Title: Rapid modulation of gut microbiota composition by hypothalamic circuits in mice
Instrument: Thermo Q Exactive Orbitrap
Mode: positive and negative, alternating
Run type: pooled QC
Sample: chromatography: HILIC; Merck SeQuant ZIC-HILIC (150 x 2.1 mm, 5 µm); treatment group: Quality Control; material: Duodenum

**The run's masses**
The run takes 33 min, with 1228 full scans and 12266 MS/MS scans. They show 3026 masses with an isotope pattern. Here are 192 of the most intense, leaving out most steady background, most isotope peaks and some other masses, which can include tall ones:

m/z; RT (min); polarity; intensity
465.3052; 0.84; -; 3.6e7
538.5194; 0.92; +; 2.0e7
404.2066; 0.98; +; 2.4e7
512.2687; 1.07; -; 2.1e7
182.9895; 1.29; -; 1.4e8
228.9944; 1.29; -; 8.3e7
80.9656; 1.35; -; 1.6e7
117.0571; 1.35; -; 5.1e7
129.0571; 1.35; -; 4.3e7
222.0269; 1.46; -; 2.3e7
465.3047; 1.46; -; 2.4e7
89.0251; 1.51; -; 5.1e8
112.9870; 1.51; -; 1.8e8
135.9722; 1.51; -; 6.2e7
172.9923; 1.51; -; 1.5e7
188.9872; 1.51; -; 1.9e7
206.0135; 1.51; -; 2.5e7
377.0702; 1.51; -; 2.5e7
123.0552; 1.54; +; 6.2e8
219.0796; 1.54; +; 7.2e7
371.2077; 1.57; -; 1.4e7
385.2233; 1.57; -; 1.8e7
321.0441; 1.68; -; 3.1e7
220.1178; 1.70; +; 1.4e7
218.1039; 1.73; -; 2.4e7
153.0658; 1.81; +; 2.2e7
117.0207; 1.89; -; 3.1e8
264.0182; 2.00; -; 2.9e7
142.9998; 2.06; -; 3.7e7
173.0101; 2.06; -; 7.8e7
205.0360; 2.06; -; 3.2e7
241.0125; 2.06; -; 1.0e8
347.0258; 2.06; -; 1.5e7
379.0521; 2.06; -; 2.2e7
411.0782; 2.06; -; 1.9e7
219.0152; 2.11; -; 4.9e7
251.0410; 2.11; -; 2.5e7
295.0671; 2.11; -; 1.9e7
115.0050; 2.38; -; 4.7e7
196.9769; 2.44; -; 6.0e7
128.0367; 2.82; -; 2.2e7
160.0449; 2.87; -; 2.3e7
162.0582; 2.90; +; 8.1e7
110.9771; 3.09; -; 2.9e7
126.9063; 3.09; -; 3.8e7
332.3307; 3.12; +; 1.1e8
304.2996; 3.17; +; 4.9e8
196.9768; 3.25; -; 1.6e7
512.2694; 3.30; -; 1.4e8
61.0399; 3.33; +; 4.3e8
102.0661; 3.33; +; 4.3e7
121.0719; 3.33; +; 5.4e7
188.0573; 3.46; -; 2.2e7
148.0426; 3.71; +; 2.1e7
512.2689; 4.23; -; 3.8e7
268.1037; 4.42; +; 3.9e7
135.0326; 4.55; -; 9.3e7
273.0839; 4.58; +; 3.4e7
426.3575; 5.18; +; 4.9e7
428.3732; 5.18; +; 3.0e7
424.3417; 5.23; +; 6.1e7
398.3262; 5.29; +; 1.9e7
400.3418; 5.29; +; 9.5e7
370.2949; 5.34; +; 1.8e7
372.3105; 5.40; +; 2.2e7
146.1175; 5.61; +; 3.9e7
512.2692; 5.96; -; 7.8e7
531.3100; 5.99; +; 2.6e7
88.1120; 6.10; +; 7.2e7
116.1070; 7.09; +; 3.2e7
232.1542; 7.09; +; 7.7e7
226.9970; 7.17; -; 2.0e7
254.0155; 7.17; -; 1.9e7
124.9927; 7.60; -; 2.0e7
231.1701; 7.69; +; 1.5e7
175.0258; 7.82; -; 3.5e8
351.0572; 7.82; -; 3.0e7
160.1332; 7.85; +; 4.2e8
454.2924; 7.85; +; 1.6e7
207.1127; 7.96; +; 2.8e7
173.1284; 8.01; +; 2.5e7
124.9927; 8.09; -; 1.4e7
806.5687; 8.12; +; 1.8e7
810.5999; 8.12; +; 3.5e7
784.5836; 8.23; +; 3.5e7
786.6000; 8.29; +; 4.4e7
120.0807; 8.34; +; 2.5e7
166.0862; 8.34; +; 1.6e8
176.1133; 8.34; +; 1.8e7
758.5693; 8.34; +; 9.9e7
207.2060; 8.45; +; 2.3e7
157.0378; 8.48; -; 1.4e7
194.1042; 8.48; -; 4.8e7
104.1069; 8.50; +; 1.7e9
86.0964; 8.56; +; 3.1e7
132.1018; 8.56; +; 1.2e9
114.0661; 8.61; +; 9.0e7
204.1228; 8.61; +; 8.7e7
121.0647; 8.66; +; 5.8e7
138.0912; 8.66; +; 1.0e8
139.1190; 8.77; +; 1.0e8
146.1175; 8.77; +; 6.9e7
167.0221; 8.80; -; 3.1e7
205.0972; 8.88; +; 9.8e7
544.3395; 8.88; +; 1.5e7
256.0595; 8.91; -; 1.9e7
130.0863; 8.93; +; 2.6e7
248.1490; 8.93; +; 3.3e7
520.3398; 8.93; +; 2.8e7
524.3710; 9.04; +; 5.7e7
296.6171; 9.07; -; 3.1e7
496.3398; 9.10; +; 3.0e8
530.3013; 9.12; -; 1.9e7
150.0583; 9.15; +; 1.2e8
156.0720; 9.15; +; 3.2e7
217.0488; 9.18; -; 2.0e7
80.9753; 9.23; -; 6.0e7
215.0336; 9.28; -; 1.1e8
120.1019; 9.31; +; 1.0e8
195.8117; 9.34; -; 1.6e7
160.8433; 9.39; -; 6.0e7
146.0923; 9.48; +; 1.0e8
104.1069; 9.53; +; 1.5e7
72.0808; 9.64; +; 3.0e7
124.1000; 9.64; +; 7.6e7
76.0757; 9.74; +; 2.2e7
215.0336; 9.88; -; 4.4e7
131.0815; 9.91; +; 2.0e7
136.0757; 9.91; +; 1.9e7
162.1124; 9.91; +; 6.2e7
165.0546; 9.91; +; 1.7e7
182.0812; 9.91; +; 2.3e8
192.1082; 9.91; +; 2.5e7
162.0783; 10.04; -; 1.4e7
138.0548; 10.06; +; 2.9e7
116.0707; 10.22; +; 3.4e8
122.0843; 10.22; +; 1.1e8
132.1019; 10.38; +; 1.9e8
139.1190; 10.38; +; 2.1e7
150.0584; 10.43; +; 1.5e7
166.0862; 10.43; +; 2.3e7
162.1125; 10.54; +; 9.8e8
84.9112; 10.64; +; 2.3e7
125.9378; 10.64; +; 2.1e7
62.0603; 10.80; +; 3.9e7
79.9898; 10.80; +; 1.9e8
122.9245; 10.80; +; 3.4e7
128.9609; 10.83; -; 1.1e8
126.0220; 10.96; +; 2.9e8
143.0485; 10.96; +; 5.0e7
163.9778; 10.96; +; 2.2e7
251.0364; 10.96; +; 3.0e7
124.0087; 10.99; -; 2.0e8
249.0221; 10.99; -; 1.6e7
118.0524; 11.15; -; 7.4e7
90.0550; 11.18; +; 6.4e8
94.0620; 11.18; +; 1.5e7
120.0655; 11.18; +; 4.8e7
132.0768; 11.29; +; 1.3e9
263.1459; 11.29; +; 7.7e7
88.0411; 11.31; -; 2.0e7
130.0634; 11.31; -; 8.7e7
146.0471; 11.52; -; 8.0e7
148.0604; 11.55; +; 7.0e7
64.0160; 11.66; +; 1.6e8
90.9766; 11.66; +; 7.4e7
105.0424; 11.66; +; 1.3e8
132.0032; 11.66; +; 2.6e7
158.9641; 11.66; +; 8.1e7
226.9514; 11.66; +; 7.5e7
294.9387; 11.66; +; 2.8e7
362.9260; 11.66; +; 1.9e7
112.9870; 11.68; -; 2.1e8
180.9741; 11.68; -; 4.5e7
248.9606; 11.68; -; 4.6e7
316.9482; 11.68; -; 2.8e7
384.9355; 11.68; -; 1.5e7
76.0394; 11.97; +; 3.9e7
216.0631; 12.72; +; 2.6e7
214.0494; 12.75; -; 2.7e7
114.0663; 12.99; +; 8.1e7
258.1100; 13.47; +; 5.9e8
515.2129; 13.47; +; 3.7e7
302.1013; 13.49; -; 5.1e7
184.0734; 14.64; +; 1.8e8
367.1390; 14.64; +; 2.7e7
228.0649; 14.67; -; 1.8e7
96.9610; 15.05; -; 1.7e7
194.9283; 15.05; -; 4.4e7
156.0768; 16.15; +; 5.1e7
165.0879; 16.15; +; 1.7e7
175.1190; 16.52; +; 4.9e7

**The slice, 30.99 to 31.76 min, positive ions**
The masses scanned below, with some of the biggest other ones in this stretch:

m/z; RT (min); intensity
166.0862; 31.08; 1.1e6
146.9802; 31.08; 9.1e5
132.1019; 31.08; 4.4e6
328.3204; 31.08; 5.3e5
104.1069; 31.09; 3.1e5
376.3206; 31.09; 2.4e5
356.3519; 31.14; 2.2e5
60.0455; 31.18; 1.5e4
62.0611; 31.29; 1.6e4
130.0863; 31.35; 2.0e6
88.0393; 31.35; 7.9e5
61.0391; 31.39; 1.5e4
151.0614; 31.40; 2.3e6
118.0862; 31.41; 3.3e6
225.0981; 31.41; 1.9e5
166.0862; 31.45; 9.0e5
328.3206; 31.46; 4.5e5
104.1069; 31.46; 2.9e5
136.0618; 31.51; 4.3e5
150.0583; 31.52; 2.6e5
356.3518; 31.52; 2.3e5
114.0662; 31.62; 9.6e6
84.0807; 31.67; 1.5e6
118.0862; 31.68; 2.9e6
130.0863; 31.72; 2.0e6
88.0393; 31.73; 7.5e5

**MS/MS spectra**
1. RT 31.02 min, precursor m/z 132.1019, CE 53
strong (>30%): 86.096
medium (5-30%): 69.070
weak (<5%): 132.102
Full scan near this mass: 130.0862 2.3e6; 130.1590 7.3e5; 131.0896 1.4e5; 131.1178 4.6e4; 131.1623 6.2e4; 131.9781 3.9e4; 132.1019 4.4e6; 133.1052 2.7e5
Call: Tentatively Leucine, CC(C)CC(N)C(=O)O or a related isomer (C6H13NO2, [M+H]+). Likely class: Carboxylic acids and derivatives.
Peak formulas, by exact mass: 132.102 C6H14NO2+ precursor; 86.096 C5H12N+ (CH2O2 lost); 69.070 C5H9+ (CH5NO2 lost)
Chance of each structure for C6H13NO2 [M+H]+: Leucine, CC(C)CC(N)C(=O)O: 0.39; Isoleucine, CCC(C)C(N)C(=O)O: 0.10; none of these: 0.51

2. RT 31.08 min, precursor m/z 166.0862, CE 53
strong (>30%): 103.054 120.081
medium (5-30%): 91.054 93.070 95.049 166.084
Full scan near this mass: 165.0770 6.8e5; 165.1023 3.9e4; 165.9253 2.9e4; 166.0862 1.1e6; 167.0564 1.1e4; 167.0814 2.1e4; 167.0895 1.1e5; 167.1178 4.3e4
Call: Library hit: Phenylalanine; C9H11NO2; [M+H]+; NC(Cc1ccccc1)C(=O)O. Compound class: Organic acids and derivatives / Carboxylic acids and derivatives.
Peak formulas, by exact mass: 166.084 C9H12NO2+ precursor; 120.081 C8H10N+ phenylalanine immonium; 103.054 C8H7+ (CH5NO2 lost); 95.049 C6H7O+ (C3H5NO lost); 93.070 C7H9+ from *Cc1ccccc1; 91.054 C7H7+ benzyl/tropylium

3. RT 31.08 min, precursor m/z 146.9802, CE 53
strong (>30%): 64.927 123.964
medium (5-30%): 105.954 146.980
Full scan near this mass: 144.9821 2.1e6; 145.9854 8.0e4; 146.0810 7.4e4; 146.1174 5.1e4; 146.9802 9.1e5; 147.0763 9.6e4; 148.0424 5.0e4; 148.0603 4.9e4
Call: Reads as inorganic or metal-containing ion.

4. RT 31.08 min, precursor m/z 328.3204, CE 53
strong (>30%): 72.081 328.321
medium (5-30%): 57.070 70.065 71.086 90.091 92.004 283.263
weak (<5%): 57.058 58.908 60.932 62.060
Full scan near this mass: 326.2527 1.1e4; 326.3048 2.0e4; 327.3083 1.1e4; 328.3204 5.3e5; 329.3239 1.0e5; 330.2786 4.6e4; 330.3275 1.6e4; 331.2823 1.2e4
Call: C20H42NO2+; most likely C20H41NO2 as [M+H]+. No structure assigned. Likely class: Fatty Acyls.
Peak formulas, by exact mass: 328.321 C20H42NO2+ precursor; 283.263 C18H35O2+ (C2H7N lost); 90.091 C4H12NO+; 72.081 C4H10N+; 71.086 C5H11+; 70.065 C4H8N+; 62.060 C2H8NO+; 57.070 C4H9+
Chance of each structure for C20H41NO2 [M+H]+: 2-(dimethylamino)ethyl hexadecanoate, CCCCCCCCCCCCCCCC(=O)OCCN(C)C: 0.16; 1-(dimethylamino)ethyl hexadecanoate, CCCCCCCCCCCCCCCC(=O)OC(C)N(C)C: 0.09; none of these: 0.75

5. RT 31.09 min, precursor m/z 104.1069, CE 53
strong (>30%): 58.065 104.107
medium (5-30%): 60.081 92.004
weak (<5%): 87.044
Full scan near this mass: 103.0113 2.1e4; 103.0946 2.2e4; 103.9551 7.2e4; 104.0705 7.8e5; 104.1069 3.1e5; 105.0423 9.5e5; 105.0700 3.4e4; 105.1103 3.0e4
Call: The ion is C5H14NO+.
Peak formulas, by exact mass: 104.107 C5H14NO+ precursor; 60.081 C3H10N+ (C2H4O lost); 58.065 C3H8N+ (C2H6O lost)

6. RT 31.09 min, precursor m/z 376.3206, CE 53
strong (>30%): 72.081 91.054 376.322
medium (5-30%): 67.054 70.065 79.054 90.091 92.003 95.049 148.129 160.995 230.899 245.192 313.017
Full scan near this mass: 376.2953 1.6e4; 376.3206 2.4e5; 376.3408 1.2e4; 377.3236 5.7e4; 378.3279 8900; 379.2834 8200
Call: Tentatively CCCCCC=CCC=CCC=CCC=CCCCC(=O)OCCN(C)C or a related isomer (C24H41NO2, [M+H]+). Likely class: Fatty Acyls.
Peak formulas, by exact mass: 376.322 C24H42NO2+ precursor; 95.049 C6H7O+; 91.054 C7H7+; 90.091 C4H12NO+; 79.054 C6H7+; 72.081 C4H10N+; 70.065 C4H8N+; 67.054 C5H7+
Chance of each structure for C24H41NO2 [M+H]+: CCCCCC=CCC=CCC=CCC=CCCCC(=O)OCCN(C)C: 0.45; CCCCCCC#CC1CCCC1CC=CCCCC(=O)OCCN(C)C: 0.14; N-(4-hydroxybutyl)icosa-5,8,11,14-tetraenamide, CCCCCC=CCC=CCC=CCC=CCCCC(=O)NCCCCO: 0.07; none of these: 0.34

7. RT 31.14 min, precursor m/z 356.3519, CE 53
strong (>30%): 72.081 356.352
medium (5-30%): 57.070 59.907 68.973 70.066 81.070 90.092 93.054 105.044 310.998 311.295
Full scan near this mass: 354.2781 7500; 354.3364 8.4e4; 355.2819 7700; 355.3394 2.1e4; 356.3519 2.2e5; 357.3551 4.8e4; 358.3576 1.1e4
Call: C22H46NO2+; most likely C22H45NO2 as [M+H]+. No structure assigned. Likely class: Fatty Acyls.
Peak formulas, by exact mass: 356.352 C22H46NO2+ precursor; 311.295 C20H39O2+ (C2H7N lost); 90.092 C4H12NO+; 81.070 C6H9+; 72.081 C4H10N+; 70.066 C4H8N+; 57.070 C4H9+
Chance of each structure for C22H45NO2 [M+H]+: 2-(dimethylamino)ethyl octadecanoate, CCCCCCCCCCCCCCCCCC(=O)OCCN(C)C: 0.28; 1-(dimethylamino)ethyl octadecanoate, CCCCCCCCCCCCCCCCCC(=O)OC(C)N(C)C: 0.04; none of these: 0.68

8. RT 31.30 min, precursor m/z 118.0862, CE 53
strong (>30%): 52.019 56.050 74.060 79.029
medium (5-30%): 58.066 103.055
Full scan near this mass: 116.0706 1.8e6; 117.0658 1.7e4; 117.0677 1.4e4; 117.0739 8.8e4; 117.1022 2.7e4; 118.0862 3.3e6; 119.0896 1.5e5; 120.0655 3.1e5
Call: The ion is C5H12NO2+.
Peak formulas, by exact mass: 74.060 C3H8NO+ (C2H4O lost); 58.066 C3H8N+ (C2H4O2 lost); 56.050 C3H6N+ (C2H6O2 lost); 52.019 C3H2N+

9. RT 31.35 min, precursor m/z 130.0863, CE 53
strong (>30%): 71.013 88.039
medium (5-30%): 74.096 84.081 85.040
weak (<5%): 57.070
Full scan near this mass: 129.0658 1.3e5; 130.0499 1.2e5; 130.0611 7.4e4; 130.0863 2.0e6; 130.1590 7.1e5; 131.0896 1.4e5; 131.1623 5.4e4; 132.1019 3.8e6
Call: C6H12NO2+; most likely C6H11NO2 as [M+H]+. No structure assigned.
Peak formulas, by exact mass: 88.039 C3H6NO2+ (C3H6 lost); 84.081 C5H10N+ (CH2O2 lost); 74.096 C4H12N+ (C2O2 lost); 71.013 C3H3O2+ (C3H9N lost); 57.070 C4H9+ (C2H3NO2 lost)
Chance of each structure for C6H11NO2 [M+H]+: CC(C)NC(=O)C=CO (in silico): 0.09; 3-propoxyprop-2-enamide, CCCOC=CC(N)=O: 0.03; 3-hydroxy-N-propylprop-2-enamide, CCCNC(=O)C=CO: 0.03; none of these: 0.85

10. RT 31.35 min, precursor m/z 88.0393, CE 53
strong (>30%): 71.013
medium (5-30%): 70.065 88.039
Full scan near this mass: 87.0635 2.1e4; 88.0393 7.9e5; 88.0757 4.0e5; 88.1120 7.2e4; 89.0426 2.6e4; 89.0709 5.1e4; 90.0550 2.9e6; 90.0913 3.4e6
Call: The ion is C3H6NO2+.
Peak formulas, by exact mass: 88.039 C3H6NO2+ precursor; 71.013 C3H3O2+ (NH3 lost)

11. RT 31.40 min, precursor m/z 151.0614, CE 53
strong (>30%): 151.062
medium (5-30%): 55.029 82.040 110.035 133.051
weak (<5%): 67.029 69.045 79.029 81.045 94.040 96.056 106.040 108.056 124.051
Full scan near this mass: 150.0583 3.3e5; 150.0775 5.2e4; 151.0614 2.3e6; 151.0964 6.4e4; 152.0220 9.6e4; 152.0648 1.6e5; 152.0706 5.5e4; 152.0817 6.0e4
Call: Level 3: related to the [M+H]+ ion of Hypoxanthine, O=c1[nH]cnc2[nH]cnc12, with +CH2 (+14.0157 Da). (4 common, 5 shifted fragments) That gives C6H6N4O ([M+H]+). The scaffold is a hypothesis.
Peak formulas, by exact mass: 151.062 C6H7N4O+ precursor; 133.051 C6H5N4+ (H2O lost); 124.051 C5H6N3O+ (HCN lost); 110.035 C4H4N3O+ (C2H3N lost); 108.056 C5H6N3+ (HNCO lost); 106.040 C5H4N3+ (CH3NO lost); 96.056 C4H6N3+ (C2HNO lost); 94.040 C4H4N3+ (C2H3NO lost); 82.040 C3H4N3+ (C3H3NO lost); 81.045 C4H5N2+ (C2H2N2O lost); 79.029 C4H3N2+ (C2H4N2O lost); 69.045 C3H5N2+ (C3H2N2O lost); 67.029 C3H3N2+ (C3H4N2O lost); 55.029 C2H3N2+ (C4H4N2O lost)

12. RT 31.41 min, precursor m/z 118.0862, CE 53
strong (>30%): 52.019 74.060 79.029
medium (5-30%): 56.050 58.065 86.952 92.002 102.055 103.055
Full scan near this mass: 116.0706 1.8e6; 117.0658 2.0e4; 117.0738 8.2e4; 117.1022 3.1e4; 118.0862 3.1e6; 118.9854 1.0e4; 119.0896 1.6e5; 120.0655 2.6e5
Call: The ion is C5H12NO2+.
Peak formulas, by exact mass: 102.055 C4H8NO2+ (CH4 lost); 74.060 C3H8NO+ (C2H4O lost); 58.065 C3H8N+ (C2H4O2 lost); 56.050 C3H6N+ (C2H6O2 lost); 52.019 C3H2N+

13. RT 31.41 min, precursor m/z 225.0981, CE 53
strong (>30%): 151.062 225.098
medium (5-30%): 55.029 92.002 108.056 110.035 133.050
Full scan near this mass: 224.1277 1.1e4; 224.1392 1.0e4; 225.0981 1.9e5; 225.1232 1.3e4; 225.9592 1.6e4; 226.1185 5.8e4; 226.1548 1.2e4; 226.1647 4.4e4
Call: C9H13N4O3+; most likely C9H12N4O3 as [M+H]+. No structure assigned. Likely class: Imidazopyrimidines.
Peak formulas, by exact mass: 225.098 C9H13N4O3+ precursor; 151.062 C6H7N4O+ (C3H6O2 lost); 133.050 C6H5N4+ (C3H8O3 lost); 110.035 C4H4N3O+; 108.056 C5H6N3+; 55.029 C2H3N2+

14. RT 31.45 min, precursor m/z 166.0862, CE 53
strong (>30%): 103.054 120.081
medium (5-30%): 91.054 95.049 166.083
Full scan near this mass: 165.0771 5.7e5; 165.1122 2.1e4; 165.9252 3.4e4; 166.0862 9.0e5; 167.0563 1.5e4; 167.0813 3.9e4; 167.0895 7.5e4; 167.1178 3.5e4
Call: Phenylalanine, NC(Cc1ccccc1)C(=O)O; C9H11NO2, [M+H]+. No standard was run. Likely class: Carboxylic acids and derivatives.
Peak formulas, by exact mass: 120.081 C8H10N+ phenylalanine immonium; 103.054 C8H7+ (CH5NO2 lost); 95.049 C6H7O+ (C3H5NO lost); 91.054 C7H7+ benzyl/tropylium
Chance of each structure for C9H11NO2 [M+H]+: Phenylalanine, NC(Cc1ccccc1)C(=O)O: 0.95; none of these: 0.05

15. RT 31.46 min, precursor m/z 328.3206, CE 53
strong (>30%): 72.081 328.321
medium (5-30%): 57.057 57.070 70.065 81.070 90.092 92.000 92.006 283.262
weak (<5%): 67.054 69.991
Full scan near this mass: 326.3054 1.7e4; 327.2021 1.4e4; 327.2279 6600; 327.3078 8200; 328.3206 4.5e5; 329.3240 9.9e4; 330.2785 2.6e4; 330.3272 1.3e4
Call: C20H42NO2+; most likely C20H41NO2 as [M+H]+. No structure assigned. Likely class: Fatty Acyls.
Peak formulas, by exact mass: 328.321 C20H42NO2+ precursor; 90.092 C4H12NO+; 81.070 C6H9+; 72.081 C4H10N+; 70.065 C4H8N+; 67.054 C5H7+; 57.070 C4H9+
Chance of each structure for C20H41NO2 [M+H]+: 2-(dimethylamino)ethyl hexadecanoate, CCCCCCCCCCCCCCCC(=O)OCCN(C)C: 0.16; 1-(dimethylamino)ethyl hexadecanoate, CCCCCCCCCCCCCCCC(=O)OC(C)N(C)C: 0.09; none of these: 0.75

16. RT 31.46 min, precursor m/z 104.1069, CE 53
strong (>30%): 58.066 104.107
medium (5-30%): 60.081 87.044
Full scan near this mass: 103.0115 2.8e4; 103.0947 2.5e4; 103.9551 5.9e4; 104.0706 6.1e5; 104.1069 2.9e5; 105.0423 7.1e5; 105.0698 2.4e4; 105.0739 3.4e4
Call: The ion is C5H14NO+. Likely class: Organonitrogen compounds.
Peak formulas, by exact mass: 104.107 C5H14NO+ precursor; 60.081 C3H10N+ (C2H4O lost); 58.066 C3H8N+ (C2H6O lost)

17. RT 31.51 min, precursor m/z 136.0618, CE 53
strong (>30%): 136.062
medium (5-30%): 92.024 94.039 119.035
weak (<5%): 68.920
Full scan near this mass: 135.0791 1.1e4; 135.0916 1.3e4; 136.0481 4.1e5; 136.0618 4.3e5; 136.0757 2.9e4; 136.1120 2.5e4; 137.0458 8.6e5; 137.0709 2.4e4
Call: The ion is C5H6N5+.
Peak formulas, by exact mass: 136.062 C5H6N5+ precursor; 119.035 C5H3N4+ (NH3 lost); 92.024 C4H2N3+ (CH4N2 lost)

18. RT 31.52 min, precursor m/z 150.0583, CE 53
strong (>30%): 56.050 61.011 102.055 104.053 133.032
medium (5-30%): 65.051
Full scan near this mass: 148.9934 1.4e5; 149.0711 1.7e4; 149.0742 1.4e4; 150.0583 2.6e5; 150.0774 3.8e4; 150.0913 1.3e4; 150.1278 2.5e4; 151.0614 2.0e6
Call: [M+H]+, C5H11NO2S, C(CC(N)C(=O)O)SC, Methionine [level 2]. (Organic acids and derivatives / Carboxylic acids and derivatives).
Peak formulas, by exact mass: 133.032 C5H9O2S+ (NH3 lost); 104.053 C4H10NS+ (CH2O2 lost); 102.055 C4H8NO2+ (CH4S lost); 61.011 C2H5S+ (C3H7NO2 lost); 56.050 C3H6N+ (C2H6O2S lost)

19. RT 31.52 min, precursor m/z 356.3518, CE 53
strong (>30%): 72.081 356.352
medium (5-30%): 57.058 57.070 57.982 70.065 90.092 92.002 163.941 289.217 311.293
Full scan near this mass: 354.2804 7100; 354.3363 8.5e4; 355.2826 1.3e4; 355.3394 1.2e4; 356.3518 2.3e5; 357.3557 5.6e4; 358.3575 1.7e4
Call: C22H46NO2+; most likely C22H45NO2 as [M+H]+. No structure assigned. Likely class: Fatty Acyls.
Peak formulas, by exact mass: 356.352 C22H46NO2+ precursor; 90.092 C4H12NO+; 72.081 C4H10N+; 70.065 C4H8N+; 57.070 C4H9+
Chance of each structure for C22H45NO2 [M+H]+: 2-(dimethylamino)ethyl octadecanoate, CCCCCCCCCCCCCCCCCC(=O)OCCN(C)C: 0.28; 1-(dimethylamino)ethyl octadecanoate, CCCCCCCCCCCCCCCCCC(=O)OC(C)N(C)C: 0.04; none of these: 0.68

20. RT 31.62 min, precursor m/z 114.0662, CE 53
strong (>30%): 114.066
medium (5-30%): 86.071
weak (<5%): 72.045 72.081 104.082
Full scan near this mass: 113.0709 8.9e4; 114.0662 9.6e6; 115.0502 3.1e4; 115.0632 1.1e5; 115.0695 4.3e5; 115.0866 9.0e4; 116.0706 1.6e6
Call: The ion is C4H8N3O+.
Peak formulas, by exact mass: 114.066 C4H8N3O+ precursor; 86.071 C3H8N3+ (CO lost); 72.045 C3H6NO+ (CH2N2 lost)
Chance of each structure: Creatinine, Cn1cc(O)nc1N as [M+H]+: 0.14; Creatine, CN(CC(=O)O)C(=N)N as [M+H-H2O]+: 0.12; none of these: 0.74

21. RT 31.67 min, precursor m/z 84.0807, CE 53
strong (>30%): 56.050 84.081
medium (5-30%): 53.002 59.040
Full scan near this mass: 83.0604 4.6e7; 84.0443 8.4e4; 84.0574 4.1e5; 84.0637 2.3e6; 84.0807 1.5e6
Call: The ion is C5H10N+.
Peak formulas, by exact mass: 84.081 C5H10N+ precursor; 56.050 C3H6N+ (C2H4 lost)

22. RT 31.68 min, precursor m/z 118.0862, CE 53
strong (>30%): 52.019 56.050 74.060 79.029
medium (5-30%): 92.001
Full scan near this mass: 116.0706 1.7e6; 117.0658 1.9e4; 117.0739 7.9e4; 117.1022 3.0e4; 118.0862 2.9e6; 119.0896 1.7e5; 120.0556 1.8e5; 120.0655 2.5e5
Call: The ion is C5H12NO2+.
Peak formulas, by exact mass: 74.060 C3H8NO+ (C2H4O lost); 56.050 C3H6N+ (C2H6O2 lost); 52.019 C3H2N+

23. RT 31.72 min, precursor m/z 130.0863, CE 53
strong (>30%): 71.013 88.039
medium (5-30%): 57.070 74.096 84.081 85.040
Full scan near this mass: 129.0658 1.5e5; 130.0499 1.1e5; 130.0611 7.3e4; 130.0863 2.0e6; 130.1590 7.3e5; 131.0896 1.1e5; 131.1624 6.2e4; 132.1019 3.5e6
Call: The ion is C6H12NO2+.
Peak formulas, by exact mass: 88.039 C3H6NO2+ (C3H6 lost); 84.081 C5H10N+ (CH2O2 lost); 74.096 C4H12N+ (C2O2 lost); 71.013 C3H3O2+ (C3H9N lost); 57.070 C4H9+ (C2H3NO2 lost)

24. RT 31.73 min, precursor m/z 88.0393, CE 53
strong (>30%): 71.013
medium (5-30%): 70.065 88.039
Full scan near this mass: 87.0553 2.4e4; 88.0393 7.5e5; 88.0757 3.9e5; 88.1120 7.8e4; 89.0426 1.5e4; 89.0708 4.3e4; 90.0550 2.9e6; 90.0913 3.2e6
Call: The ion is C3H6NO2+.
Peak formulas, by exact mass: 88.039 C3H6NO2+ precursor; 71.013 C3H3O2+ (NH3 lost)

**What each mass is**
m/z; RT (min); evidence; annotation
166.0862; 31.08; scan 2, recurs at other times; putatively Phenylalanine, C9H11NO2 [M+H]+ (perhaps background, or a peak's tail)
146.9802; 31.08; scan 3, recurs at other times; probably an inorganic or metal-containing ion (perhaps background, or a peak's tail)
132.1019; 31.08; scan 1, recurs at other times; tentatively Leucine or an isomer, C6H13NO2 [M+H]+ (perhaps background, or a peak's tail)
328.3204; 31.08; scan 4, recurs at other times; probably C20H41NO2 [M+H]+ (perhaps background, or a peak's tail)
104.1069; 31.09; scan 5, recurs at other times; C5H14NO+ (perhaps background, or a peak's tail)
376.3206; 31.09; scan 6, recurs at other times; tentatively CCCCCC=CCC=CCC=CCC=CCCCC(=O)OCCN(C)C or an isomer, C24H41NO2 [M+H]+ (perhaps background, or a peak's tail)
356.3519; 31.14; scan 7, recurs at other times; probably C22H45NO2 [M+H]+ (perhaps background, or a peak's tail)
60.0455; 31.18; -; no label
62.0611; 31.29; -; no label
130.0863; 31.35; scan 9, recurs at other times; probably C6H11NO2 [M+H]+ (perhaps background, or a peak's tail)
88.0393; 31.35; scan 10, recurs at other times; C3H6NO2+ (perhaps background, or a peak's tail)
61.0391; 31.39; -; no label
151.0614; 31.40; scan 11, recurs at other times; probably C6H6N4O [M+H]+ (perhaps background, or a peak's tail)
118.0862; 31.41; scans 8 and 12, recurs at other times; C5H12NO2+ (perhaps background, or a peak's tail)
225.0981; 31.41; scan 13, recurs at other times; probably C9H12N4O3 [M+H]+ (perhaps background, or a peak's tail)
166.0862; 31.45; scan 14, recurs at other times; Phenylalanine, C9H11NO2 [M+H]+ (perhaps background, or a peak's tail)
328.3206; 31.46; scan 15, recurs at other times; probably C20H41NO2 [M+H]+ (perhaps background, or a peak's tail)
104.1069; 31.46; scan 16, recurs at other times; C5H14NO+ (perhaps background, or a peak's tail)
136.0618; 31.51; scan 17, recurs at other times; C5H6N5+ (perhaps background, or a peak's tail)
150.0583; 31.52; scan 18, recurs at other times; putatively Methionine, C5H11NO2S [M+H]+ (perhaps background, or a peak's tail)
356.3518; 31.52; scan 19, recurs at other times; probably C22H45NO2 [M+H]+ (perhaps background, or a peak's tail)
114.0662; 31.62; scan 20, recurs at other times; C4H8N3O+ (perhaps background, or a peak's tail)
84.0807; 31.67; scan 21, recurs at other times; C5H10N+ (perhaps background, or a peak's tail)
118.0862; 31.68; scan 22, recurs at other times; C5H12NO2+ (perhaps background, or a peak's tail)
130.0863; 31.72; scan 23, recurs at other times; C6H12NO2+ (perhaps background, or a peak's tail)
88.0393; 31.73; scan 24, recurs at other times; C3H6NO2+ (perhaps background, or a peak's tail)